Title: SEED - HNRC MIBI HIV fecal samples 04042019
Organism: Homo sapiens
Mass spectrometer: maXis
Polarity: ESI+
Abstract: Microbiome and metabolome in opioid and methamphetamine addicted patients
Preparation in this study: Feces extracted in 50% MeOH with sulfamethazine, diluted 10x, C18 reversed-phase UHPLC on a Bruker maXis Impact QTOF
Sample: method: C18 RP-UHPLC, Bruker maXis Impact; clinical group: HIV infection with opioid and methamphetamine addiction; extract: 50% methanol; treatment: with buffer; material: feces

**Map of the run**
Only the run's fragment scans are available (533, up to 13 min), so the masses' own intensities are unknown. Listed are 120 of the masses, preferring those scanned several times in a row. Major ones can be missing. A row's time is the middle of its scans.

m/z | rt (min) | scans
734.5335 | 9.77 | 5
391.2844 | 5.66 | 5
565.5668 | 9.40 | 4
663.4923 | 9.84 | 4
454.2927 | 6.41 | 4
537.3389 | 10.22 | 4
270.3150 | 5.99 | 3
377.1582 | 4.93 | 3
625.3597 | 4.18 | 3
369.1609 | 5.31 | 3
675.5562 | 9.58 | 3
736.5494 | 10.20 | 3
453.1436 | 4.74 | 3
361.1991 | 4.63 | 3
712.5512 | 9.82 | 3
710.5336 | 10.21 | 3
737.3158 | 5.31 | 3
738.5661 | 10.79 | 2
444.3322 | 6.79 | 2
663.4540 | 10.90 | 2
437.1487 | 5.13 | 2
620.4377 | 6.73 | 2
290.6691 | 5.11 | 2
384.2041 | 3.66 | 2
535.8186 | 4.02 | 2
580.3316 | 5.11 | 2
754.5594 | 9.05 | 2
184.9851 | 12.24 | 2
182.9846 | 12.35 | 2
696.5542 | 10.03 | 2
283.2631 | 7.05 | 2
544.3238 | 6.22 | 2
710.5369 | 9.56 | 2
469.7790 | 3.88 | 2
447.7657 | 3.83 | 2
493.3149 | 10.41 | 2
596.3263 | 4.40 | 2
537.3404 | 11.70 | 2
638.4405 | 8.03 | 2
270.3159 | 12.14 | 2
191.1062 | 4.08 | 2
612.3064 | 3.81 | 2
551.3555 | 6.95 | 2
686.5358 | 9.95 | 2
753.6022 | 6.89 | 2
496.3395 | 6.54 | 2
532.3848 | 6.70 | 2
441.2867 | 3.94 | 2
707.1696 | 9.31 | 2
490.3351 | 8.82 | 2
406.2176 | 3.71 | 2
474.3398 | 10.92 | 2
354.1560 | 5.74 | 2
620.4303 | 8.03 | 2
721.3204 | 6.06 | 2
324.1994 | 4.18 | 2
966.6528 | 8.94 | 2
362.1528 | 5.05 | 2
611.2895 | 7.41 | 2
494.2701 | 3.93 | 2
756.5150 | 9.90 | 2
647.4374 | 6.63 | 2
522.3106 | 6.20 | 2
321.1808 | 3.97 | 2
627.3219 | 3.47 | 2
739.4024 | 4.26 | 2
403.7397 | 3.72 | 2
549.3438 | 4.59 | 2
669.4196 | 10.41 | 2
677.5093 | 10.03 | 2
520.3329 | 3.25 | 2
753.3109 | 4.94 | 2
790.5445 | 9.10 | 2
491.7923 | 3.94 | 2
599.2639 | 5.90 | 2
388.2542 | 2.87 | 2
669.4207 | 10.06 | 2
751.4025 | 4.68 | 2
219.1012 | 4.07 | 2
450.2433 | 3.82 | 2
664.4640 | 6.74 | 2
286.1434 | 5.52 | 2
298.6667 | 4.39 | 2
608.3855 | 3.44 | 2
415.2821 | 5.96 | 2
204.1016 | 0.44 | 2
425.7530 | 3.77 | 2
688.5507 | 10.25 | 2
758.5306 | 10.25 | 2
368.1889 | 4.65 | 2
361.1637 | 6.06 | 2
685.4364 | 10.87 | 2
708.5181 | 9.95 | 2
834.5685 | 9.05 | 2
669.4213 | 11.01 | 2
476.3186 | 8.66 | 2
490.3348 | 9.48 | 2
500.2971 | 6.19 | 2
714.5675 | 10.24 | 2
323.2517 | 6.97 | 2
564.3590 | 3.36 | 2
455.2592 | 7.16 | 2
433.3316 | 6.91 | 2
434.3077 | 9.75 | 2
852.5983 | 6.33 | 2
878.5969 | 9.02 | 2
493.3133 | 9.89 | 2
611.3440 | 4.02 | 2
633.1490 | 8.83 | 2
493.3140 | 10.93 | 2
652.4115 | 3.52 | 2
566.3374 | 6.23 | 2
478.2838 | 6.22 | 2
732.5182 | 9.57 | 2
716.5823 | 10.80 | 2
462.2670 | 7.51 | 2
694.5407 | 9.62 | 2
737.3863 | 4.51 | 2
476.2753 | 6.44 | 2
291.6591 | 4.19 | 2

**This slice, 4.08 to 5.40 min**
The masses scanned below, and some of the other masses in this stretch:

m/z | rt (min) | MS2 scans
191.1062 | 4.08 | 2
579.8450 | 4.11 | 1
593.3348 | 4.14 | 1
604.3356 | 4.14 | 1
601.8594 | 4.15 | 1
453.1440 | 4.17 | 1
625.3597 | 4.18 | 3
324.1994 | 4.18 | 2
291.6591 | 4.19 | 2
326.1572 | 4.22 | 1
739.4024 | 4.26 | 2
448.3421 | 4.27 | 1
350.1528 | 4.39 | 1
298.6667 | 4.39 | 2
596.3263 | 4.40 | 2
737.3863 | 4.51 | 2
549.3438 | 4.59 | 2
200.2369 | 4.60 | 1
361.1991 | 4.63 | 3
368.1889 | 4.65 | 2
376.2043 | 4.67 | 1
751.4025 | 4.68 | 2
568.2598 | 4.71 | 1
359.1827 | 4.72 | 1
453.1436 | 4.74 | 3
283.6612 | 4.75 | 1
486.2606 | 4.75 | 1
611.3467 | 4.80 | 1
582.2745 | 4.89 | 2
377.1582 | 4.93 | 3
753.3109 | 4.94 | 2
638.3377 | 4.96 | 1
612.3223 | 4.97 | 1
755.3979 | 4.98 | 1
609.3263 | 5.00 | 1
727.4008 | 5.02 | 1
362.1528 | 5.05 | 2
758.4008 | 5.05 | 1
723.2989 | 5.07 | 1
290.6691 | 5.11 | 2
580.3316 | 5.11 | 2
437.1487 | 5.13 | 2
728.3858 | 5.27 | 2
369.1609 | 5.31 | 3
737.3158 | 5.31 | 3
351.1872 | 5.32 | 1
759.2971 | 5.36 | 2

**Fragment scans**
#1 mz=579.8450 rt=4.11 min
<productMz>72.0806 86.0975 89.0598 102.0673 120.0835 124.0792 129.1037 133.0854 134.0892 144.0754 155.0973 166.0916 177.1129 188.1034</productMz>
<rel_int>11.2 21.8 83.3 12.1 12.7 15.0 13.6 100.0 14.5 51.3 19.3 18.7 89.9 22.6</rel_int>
By mass alone: 133.0854 C6H13O3+, 89.0598 C4H9O2+, 72.0806 C4H10N+. Commonly read as 133.0854 (polyethylene glycol unit), 89.0598 (polyethylene glycol unit), though other structures fit.

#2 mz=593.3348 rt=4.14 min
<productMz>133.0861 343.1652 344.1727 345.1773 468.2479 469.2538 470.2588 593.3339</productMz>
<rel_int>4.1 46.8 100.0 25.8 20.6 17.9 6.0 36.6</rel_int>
Ion C33H45N4O6+, likely [M+H]+ of C33H44N4O6; structure open. Confidence 0.73. Class: Tetrapyrroles and derivatives.
Chance of each structure for C33H44N4O6 [M+H]+:
  CCC1=C(C)C(Cc2[nH]c(C=C3N=C(CC4NC(=O)C(C)C4CC)C(C)=C3CCC(=O)O)c(CCC(=O)O)c2C)NC1=O (in silico): 0.16
  not listed: 0.84
Assigned peaks:
  343.1652 = C19H23N2O4+
  344.1727 = C19H24N2O4+•
  468.2479 = C26H34N3O5+ (C7H11NO lost)
  593.3339 = C33H45N4O6+ (precursor)

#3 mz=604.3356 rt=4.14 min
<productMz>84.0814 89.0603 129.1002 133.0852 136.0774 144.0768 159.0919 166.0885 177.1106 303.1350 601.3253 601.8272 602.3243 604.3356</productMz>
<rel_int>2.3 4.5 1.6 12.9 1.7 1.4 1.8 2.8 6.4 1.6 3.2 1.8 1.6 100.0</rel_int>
By mass alone: 144.0768 C5H10N3O2+, 133.0852 C6H13O3+. Commonly read as 133.0852 (polyethylene glycol unit), though other structures fit.

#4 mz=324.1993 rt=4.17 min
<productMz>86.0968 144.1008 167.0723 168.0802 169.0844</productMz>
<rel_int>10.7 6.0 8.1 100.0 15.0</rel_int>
Tentative formulas, best first: C18H30NO2S+, score 0.29.

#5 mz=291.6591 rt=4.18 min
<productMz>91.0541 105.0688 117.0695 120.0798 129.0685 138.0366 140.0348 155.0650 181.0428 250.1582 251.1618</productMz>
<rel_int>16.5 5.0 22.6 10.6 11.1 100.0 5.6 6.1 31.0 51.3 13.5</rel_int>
By mass alone: 91.0541 C7H7+. Commonly read as 91.0541 (benzyl or tropylium), though other structures fit.

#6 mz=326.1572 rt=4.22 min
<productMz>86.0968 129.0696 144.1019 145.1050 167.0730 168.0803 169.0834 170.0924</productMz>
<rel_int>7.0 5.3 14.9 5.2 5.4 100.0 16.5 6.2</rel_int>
Tentative formulas, best first: C20H24NOS+, score 0.55; C14H25NNaO6+, score 0.17. Under C20H24NOS+: assigned product ions: 168.0803 C12H10N+, 129.0696 C10H9+, 86.0968 C5H12N+.

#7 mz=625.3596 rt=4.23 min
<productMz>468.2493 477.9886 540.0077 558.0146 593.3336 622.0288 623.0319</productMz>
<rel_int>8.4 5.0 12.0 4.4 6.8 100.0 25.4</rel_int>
Ion formula C34H49N4O7+; adduct and structure open. This scan alone may not settle the call. Much of the strong signal is not assigned to this ion.

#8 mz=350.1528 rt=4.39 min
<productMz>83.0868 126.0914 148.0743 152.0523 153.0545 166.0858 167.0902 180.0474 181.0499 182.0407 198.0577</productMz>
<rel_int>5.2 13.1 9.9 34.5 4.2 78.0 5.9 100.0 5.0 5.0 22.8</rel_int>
By mass alone: 126.0914 C7H12NO+. Tentative formulas, best first: C17H24N3O3S+, score 0.45.

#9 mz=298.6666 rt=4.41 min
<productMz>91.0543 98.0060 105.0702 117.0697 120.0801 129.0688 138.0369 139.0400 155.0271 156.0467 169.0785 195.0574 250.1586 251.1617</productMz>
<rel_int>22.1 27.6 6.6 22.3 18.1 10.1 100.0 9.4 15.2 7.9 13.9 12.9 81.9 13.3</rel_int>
By mass alone: 91.0543 C7H7+. Commonly read as 91.0543 (benzyl or tropylium), though other structures fit.

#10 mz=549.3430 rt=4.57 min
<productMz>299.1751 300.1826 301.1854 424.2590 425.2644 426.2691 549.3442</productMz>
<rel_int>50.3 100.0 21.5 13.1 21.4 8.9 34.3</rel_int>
Ion C32H45N4O4+, likely [M+H]+ of C32H44N4O4; structure open. Confidence 0.89. Class: Tetrapyrroles and derivatives. This scan alone may not settle the call.
Assigned peaks:
  299.1751 = C18H23N2O2+
  300.1826 = C18H24N2O2+•
  424.2590 = C25H34N3O3+ (C7H11NO lost)
  549.3442 = C32H45N4O4+ (precursor)

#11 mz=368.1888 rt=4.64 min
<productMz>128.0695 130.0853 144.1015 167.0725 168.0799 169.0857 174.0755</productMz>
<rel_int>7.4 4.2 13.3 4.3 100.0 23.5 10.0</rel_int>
Tentative formulas, best first: C19H30NO4S+, score 0.66. The first would be C19H29NO4S as [M+H]+. Under C19H30NO4S+: peaks explained: 174.0755 C7H12NO4+, 168.0799 C12H10N+, 144.1015 C7H14NO2+, 130.0853 C6H12NO2+, 128.0695 C6H10NO2+.

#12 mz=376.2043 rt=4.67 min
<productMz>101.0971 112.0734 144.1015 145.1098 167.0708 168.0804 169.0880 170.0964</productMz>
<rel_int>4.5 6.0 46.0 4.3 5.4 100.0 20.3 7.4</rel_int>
By mass alone: 170.0964 C12H12N+, 144.1015 C7H14NO2+. Tentative formulas, best first: C22H31ClNO2+, score 0.18.

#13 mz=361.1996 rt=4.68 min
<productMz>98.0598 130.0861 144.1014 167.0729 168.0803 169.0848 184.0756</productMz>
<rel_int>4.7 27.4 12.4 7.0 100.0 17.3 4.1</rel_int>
By mass alone: 144.1014 C7H14NO2+, 130.0861 C6H12NO2+.

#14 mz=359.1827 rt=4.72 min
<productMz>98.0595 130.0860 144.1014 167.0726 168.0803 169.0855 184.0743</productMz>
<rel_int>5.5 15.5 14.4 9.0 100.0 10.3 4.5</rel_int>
By mass alone: 144.1014 C7H14NO2+, 130.0860 C6H12NO2+, 98.0595 C5H8NO+.

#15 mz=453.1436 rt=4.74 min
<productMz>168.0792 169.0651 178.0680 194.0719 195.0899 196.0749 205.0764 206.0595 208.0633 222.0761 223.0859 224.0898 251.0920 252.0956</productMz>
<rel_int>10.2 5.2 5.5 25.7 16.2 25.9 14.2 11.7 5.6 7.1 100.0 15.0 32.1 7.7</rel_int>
Ion C22H22ClN6O3+, likely [M+H]+ of C22H21ClN6O3; structure open. Confidence 0.94. Class: Benzene and substituted derivatives.
Chance of each structure for C22H21ClN6O3 [M+H]+:
  CCCCc1nc(Cl)c(C(=O)O)n1Cc1ccc(-c2ccccc2-c2nn[nH]n2)c(O)c1 (in silico): 0.09
  CCCCc1nc(Cl)c(C(=O)O)n1Cc1ccc(-c2ccc(O)cc2-c2nn[nH]n2)cc1: 0.08
  CCCCc1nc(Cl)c(C(=O)O)n1Cc1ccc(-c2cc(O)ccc2-c2nn[nH]n2)cc1 (in silico): 0.04
  not listed: 0.79
Assigned peaks:
  169.0651 = C12H9O+
  194.0719 = C11H13ClN+
  196.0749 = C13H10NO+
  205.0764 = C14H9N2+
  206.0595 = C14H8NO+
  208.0633 = C10H11ClN3+
  223.0859 = C14H11N2O+
  251.0920 = C14H11N4O+

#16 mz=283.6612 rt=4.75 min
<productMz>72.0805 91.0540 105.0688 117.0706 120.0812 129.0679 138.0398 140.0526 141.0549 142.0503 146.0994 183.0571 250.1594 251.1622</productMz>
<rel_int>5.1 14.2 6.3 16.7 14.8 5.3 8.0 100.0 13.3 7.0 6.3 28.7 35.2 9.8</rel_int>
By mass alone: 72.0805 C4H10N+.

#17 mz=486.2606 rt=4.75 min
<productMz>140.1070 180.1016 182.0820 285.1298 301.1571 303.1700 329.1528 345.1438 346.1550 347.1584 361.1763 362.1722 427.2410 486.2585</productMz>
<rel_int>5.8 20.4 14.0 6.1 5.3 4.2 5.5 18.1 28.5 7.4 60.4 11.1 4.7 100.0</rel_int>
Ion C26H36N3O6+, likely [M+H]+ of C26H35N3O6; structure open.

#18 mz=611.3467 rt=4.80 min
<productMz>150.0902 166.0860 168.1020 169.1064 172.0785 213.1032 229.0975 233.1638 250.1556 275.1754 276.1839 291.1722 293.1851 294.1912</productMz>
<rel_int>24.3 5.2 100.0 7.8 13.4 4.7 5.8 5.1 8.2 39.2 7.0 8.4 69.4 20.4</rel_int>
Ion C33H47N4O7+, likely [M+H]+ of C33H46N4O7; structure open. Confidence 0.81. Class: Tetrapyrroles and derivatives.
Assigned peaks:
  150.0902 = C9H12NO+
  166.0860 = C9H12NO2+
  168.1020 = C9H14NO2+
  229.0975 = C13H13N2O2+
  233.1638 = C14H21N2O+
  275.1754 = C16H23N2O2+
  293.1851 = C16H25N2O3+

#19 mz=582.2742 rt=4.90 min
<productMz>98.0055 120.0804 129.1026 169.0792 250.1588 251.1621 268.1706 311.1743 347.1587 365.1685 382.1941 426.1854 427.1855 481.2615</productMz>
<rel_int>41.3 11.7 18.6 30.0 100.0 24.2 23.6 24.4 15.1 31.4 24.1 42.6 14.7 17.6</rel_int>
[M+H]+ of C30H39N5O5S; best candidate, uncertain: CNC(=O)NC(C(=O)NC(Cc1ccccc1)CC(O)C(Cc1ccccc1)NC(=O)OCc1cncs1)C(C)C. Confidence 0.64. Class: Carboxylic acids and derivatives.
Chance of each structure for C30H39N5O5S [M+H]+:
  CNC(=O)NC(C(=O)NC(Cc1ccccc1)CC(O)C(Cc1ccccc1)NC(=O)OCc1cncs1)C(C)C: 0.64
  not listed: 0.36
Assigned peaks:
  98.0055 = C4H4NS+
  120.0804 = C8H10N+
  129.1026 = C6H13N2O+
  169.0792 = C8H13N2S+
  268.1706 = C13H24N4S+•
  347.1587 = C18H23N2O5+
  382.1941 = C22H28N3OS+
  426.1854 = C25H30O4S+•
  481.2615 = C27H37N4O2S+ (C3H3NO3 lost)

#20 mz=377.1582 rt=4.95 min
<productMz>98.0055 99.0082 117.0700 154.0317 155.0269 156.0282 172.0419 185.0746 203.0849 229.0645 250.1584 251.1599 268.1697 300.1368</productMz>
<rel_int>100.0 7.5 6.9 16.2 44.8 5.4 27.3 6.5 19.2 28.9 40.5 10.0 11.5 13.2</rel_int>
By mass alone: 117.0700 C9H9+.

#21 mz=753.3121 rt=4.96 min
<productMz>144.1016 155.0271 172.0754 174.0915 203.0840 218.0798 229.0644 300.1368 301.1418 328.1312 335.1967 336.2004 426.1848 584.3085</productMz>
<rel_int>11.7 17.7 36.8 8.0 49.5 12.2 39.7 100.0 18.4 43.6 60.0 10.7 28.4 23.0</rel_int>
[M+H]+ of C37H48N6O7S2; best candidate, uncertain: CC(C)C(NC(=O)N(C)Cc1csc(C(C)(O)CO)n1)C(=O)NC(Cc1ccccc1)CC(O)C(Cc1ccccc1)NC(=O)OCc1cncs1. Confidence 0.59. Class: Carboxylic acids and derivatives.
Chance of each structure for C37H48N6O7S2 [M+H]+:
  CC(C)C(NC(=O)N(C)Cc1csc(C(C)(O)CO)n1)C(=O)NC(Cc1ccccc1)CC(O)C(Cc1ccccc1)NC(=O)OCc1cncs1: 0.59
  CC(C)C(NC(=O)N(C)Cc1csc(C(C)(C)OO)n1)C(=O)NC(Cc1ccccc1)CC(O)C(Cc1ccccc1)NC(=O)OCc1cncs1: 0.08
  not listed: 0.33
Assigned peaks:
  144.1016 = C7H14NO2+
  155.0271 = C6H7N2OS+
  172.0754 = C11H10NO+
  174.0915 = C11H12NO+
  203.0840 = C8H15N2O2S+
  218.0798 = C12H12NO3+

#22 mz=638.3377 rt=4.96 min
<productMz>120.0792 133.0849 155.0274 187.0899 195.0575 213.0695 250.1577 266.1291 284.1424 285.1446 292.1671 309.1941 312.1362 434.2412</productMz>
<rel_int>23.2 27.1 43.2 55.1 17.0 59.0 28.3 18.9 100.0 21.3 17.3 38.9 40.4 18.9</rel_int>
Ion C34H48N5O5S+, likely [M+H]+ of C34H47N5O5S; structure open. Confidence 0.80. Class: Carboxylic acids and derivatives.
Chance of each structure for C34H47N5O5S [M+H]+:
  CC(=O)NC(Cc1ccccc1)C(O)CC(Cc1ccccc1)NC(=O)C(NC(=O)N(C)Cc1csc(C(C)(C)O)n1)C(C)C (in silico): 0.12
  CC(=O)NC(Cc1ccccc1)CC(O)C(Cc1ccccc1)NC(=O)C(NC(=O)N(C)Cc1csc(C(C)(C)O)n1)C(C)C (in silico): 0.04
  not listed: 0.84
Assigned peaks:
  155.0274 = C6H7N2OS+
  187.0899 = C8H15N2OS+
  195.0575 = C9H11N2OS+
  434.2412 = C18H36N5O5S+

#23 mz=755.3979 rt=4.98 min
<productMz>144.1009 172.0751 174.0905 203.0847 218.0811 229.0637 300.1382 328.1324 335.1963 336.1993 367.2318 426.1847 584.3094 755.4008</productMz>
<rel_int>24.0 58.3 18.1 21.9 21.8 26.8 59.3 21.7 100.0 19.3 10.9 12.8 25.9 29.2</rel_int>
By mass alone: 174.0905 C11H12NO+.

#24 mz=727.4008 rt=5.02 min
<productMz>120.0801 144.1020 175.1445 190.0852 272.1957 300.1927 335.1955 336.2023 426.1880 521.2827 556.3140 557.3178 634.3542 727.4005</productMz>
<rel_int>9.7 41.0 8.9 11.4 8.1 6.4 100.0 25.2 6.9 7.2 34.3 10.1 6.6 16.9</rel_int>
By mass alone: 144.1020 C7H14NO2+, 120.0801 C8H10N+.

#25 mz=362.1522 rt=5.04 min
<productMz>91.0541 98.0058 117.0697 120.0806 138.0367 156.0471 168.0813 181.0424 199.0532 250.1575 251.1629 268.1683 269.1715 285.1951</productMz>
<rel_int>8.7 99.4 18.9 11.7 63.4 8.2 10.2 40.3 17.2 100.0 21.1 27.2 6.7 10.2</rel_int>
By mass alone: 120.0806 C8H10N+, 117.0697 C9H9+, 91.0541 C7H7+.

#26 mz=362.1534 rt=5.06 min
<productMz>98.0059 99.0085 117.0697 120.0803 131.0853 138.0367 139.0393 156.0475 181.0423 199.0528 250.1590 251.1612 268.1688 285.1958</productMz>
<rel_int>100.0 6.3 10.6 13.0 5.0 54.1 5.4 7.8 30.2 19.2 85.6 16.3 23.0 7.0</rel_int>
Tentative formulas, best first: C18H24N3O3S+, score 0.54. The first would be C18H23N3O3S as [M+H]+. Under C18H24N3O3S+: peaks explained: 268.1688 C18H22NO+, 199.0528 C8H11N2O2S+, 181.0423 C8H9N2OS+, 156.0475 C7H10NOS+, 138.0367 C7H8NS+, 131.0853 C10H11+, 120.0803 C8H10N+, 117.0697 C9H9+, 98.0059 C4H4NS+.

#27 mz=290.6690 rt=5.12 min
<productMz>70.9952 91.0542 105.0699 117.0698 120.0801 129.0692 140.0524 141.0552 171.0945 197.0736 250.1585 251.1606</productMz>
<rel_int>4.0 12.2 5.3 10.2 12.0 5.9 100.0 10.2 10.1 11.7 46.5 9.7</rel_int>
No confident match or formula.

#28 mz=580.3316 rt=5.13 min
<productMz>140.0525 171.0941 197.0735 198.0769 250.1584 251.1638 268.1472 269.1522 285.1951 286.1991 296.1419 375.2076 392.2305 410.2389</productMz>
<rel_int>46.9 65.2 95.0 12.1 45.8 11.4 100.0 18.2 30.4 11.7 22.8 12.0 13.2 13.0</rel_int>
Ion C32H46N5O3S+, likely [M+H]+ of C32H45N5O3S; structure open. Confidence 0.94. Class: Carboxylic acids and derivatives.
Chance of each structure for C32H45N5O3S [M+H]+:
  CC(C)c1nc(CN(C)C(=O)NC(C(=O)NC(Cc2ccccc2)CC(O)C(N)Cc2ccccc2)C(C)C)cs1: 0.60
  not listed: 0.40
Assigned peaks:
  140.0525 = C7H10NS+
  171.0941 = C8H15N2S+
  197.0735 = C9H13N2OS+
  268.1472 = C13H22N3OS+
  285.1951 = C18H25N2O+
  375.2076 = C19H29N5OS+•
  410.2389 = C25H34N2OS+•

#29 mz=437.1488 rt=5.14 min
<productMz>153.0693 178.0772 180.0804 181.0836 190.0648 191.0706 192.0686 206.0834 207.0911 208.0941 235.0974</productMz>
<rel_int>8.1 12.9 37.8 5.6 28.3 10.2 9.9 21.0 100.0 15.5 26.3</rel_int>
[M+H]+ of Losartan carboxylic acid (C22H21ClN6O2); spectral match. C(CCC)c1nc(Cl)c(C(=O)O)n1Cc1ccc(-c2ccccc2-c2nn[nH]n2)cc1. Class: Benzene and substituted derivatives.
Assigned peaks:
  153.0693 = C12H9+
  178.0772 = C14H10+•
  180.0804 = C13H10N+
  190.0648 = C14H8N+
  206.0834 = C14H10N2+•
  207.0911 = C14H11N2+
  235.0974 = C14H11N4+

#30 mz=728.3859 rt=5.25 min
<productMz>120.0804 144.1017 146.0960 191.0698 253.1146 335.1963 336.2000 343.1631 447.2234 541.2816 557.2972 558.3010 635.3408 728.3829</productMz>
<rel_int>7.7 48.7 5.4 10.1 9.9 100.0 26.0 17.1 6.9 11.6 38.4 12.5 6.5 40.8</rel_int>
By mass alone: 146.0960 C10H12N+, 144.1017 C7H14NO2+, 120.0804 C8H10N+.

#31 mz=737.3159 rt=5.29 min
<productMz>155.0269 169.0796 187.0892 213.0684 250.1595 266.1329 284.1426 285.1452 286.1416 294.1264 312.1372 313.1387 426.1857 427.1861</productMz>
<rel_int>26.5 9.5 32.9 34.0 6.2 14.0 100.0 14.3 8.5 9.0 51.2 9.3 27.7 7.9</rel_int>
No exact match. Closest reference: Ritonavir, CC(C)c1nc(CN(C)C(=O)NC(C(=O)NC(Cc2ccccc2)CC(O)C(Cc2ccccc2)NC(=O)OCc2cncs2)C(C)C)cs1 ([M+H]+ 721.3200), shifted by +15.9949 (+O). (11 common, 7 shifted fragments) That gives C37H48N6O6S2 ([M+H]+). Probably an extra oxygen (hydroxylated or oxidized form); the site is not known. The scaffold is a hypothesis.
Assigned peaks:
  169.0796 = C8H13N2S+
  187.0892 = C8H15N2OS+
  213.0684 = C9H13N2O2S+

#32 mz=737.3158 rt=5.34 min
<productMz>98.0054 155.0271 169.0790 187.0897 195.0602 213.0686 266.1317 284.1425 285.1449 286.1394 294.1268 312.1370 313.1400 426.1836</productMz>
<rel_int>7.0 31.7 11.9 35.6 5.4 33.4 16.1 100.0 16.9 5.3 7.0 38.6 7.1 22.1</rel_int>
[M+H]+ of C37H48N6O6S2; best candidate, uncertain: Hydroxy Ritonavir, CC(C)C(NC(=O)N(C)Cc1csc(C(C)(C)O)n1)C(=O)NC(Cc1ccccc1)CC(O)C(Cc1ccccc1)NC(=O)OCc1cncs1. Confidence 0.67. Class: Carboxylic acids and derivatives.
Chance of each structure for C37H48N6O6S2 [M+H]+:
  Hydroxy Ritonavir, CC(C)C(NC(=O)N(C)Cc1csc(C(C)(C)O)n1)C(=O)NC(Cc1ccccc1)CC(O)C(Cc1ccccc1)NC(=O)OCc1cncs1: 0.67
  not listed: 0.33
Assigned peaks:
  98.0054 = C4H4NS+
  155.0271 = C6H7N2OS+
  169.0790 = C8H13N2S+
  187.0897 = C8H15N2OS+
  195.0602 = C5H11N2O6+
  266.1317 = C13H20N3OS+

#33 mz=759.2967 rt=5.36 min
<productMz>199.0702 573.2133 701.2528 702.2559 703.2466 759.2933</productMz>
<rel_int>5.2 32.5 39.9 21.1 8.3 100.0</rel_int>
Comes out with scan 32, and the two masses fit one molecule, C37H48N6O6S2, as [M+H]+ there and [M+Na]+ here. [M+Na]+ of C37H48N6O6S2; best candidate, uncertain: Hydroxy Ritonavir, CC(C)C(NC(=O)N(C)Cc1csc(C(C)(C)O)n1)C(=O)NC(Cc1ccccc1)CC(O)C(Cc1ccccc1)NC(=O)OCc1cncs1. Confidence 0.56. Class: Carboxylic acids and derivatives.
Chance of each structure for C37H48N6O6S2 [M+Na]+:
  Hydroxy Ritonavir, CC(C)C(NC(=O)N(C)Cc1csc(C(C)(C)O)n1)C(=O)NC(Cc1ccccc1)CC(O)C(Cc1ccccc1)NC(=O)OCc1cncs1: 0.56
  not listed: 0.44
Assigned peaks:
  701.2528 = C34H42N6NaO5S2+ (C3H6O lost)
  759.2933 = C37H48N6NaO6S2+ (precursor)

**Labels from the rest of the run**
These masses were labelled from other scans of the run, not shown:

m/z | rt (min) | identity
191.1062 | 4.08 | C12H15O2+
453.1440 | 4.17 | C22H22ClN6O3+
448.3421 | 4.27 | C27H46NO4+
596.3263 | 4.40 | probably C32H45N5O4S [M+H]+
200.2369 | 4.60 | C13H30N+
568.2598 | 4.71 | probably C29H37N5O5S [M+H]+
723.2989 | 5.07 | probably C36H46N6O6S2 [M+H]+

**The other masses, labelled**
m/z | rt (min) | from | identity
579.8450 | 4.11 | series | likely an ethoxylated polymer, one of a series 44.026 Da apart in neutral mass
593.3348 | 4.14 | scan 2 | probably C33H44N4O6 [M+H]+
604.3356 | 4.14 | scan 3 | unknown
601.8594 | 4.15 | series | likely an ethoxylated polymer, one of a series 44.026 Da apart in neutral mass
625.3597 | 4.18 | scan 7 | probably C34H49N4O7+ (the spectrum may be mixed)
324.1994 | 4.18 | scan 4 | unknown
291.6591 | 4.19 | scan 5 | unknown
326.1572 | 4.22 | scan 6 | unknown
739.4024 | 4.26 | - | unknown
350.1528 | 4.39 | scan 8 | unknown
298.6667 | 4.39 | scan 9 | unknown
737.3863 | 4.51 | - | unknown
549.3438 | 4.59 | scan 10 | probably C32H44N4O4 [M+H]+
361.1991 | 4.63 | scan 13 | unknown
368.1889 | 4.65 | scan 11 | unknown
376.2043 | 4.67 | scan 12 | unknown
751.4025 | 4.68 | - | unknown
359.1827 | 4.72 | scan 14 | unknown
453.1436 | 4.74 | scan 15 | probably C22H21ClN6O3 [M+H]+
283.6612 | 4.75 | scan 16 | unknown
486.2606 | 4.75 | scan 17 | probably C26H35N3O6 [M+H]+
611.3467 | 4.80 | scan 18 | probably C33H46N4O7 [M+H]+
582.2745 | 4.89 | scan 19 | tentatively CNC(=O)NC(C(=O)NC(Cc1ccccc1)CC(O)C(Cc1ccccc1)NC(=O)OCc1cncs1)C(C)C, C30H39N5O5S [M+H]+
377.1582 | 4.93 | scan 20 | unknown
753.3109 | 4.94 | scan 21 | tentatively CC(C)C(NC(=O)N(C)Cc1csc(C(C)(O)CO)n1)C(=O)NC(Cc1ccccc1)CC(O)C(Cc1ccccc1)NC(=O)OCc1cncs1, C37H48N6O7S2 [M+H]+
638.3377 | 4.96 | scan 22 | probably C34H47N5O5S [M+H]+
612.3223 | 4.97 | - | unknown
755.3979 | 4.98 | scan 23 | unknown
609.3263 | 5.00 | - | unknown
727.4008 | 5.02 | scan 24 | unknown
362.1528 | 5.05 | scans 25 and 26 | unknown
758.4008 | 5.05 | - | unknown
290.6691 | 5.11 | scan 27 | unknown
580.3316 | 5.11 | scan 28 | probably C32H45N5O3S [M+H]+
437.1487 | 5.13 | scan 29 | putatively Losartan carboxylic acid, C22H21ClN6O2 [M+H]+
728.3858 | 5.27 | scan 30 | unknown
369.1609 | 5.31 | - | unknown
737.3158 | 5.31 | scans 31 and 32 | tentatively Hydroxy Ritonavir, C37H48N6O6S2 [M+H]+
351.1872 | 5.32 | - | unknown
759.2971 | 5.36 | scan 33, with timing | probably [M+Na]+ of the molecule that gives 737.3158 (tentatively Hydroxy Ritonavir)

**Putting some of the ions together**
- At 5.31 min, 2 masses probably come from one molecule, tentatively Hydroxy Ritonavir (C37H48N6O6S2): 737.3158 [M+H]+ and 759.2971 [M+Na]+.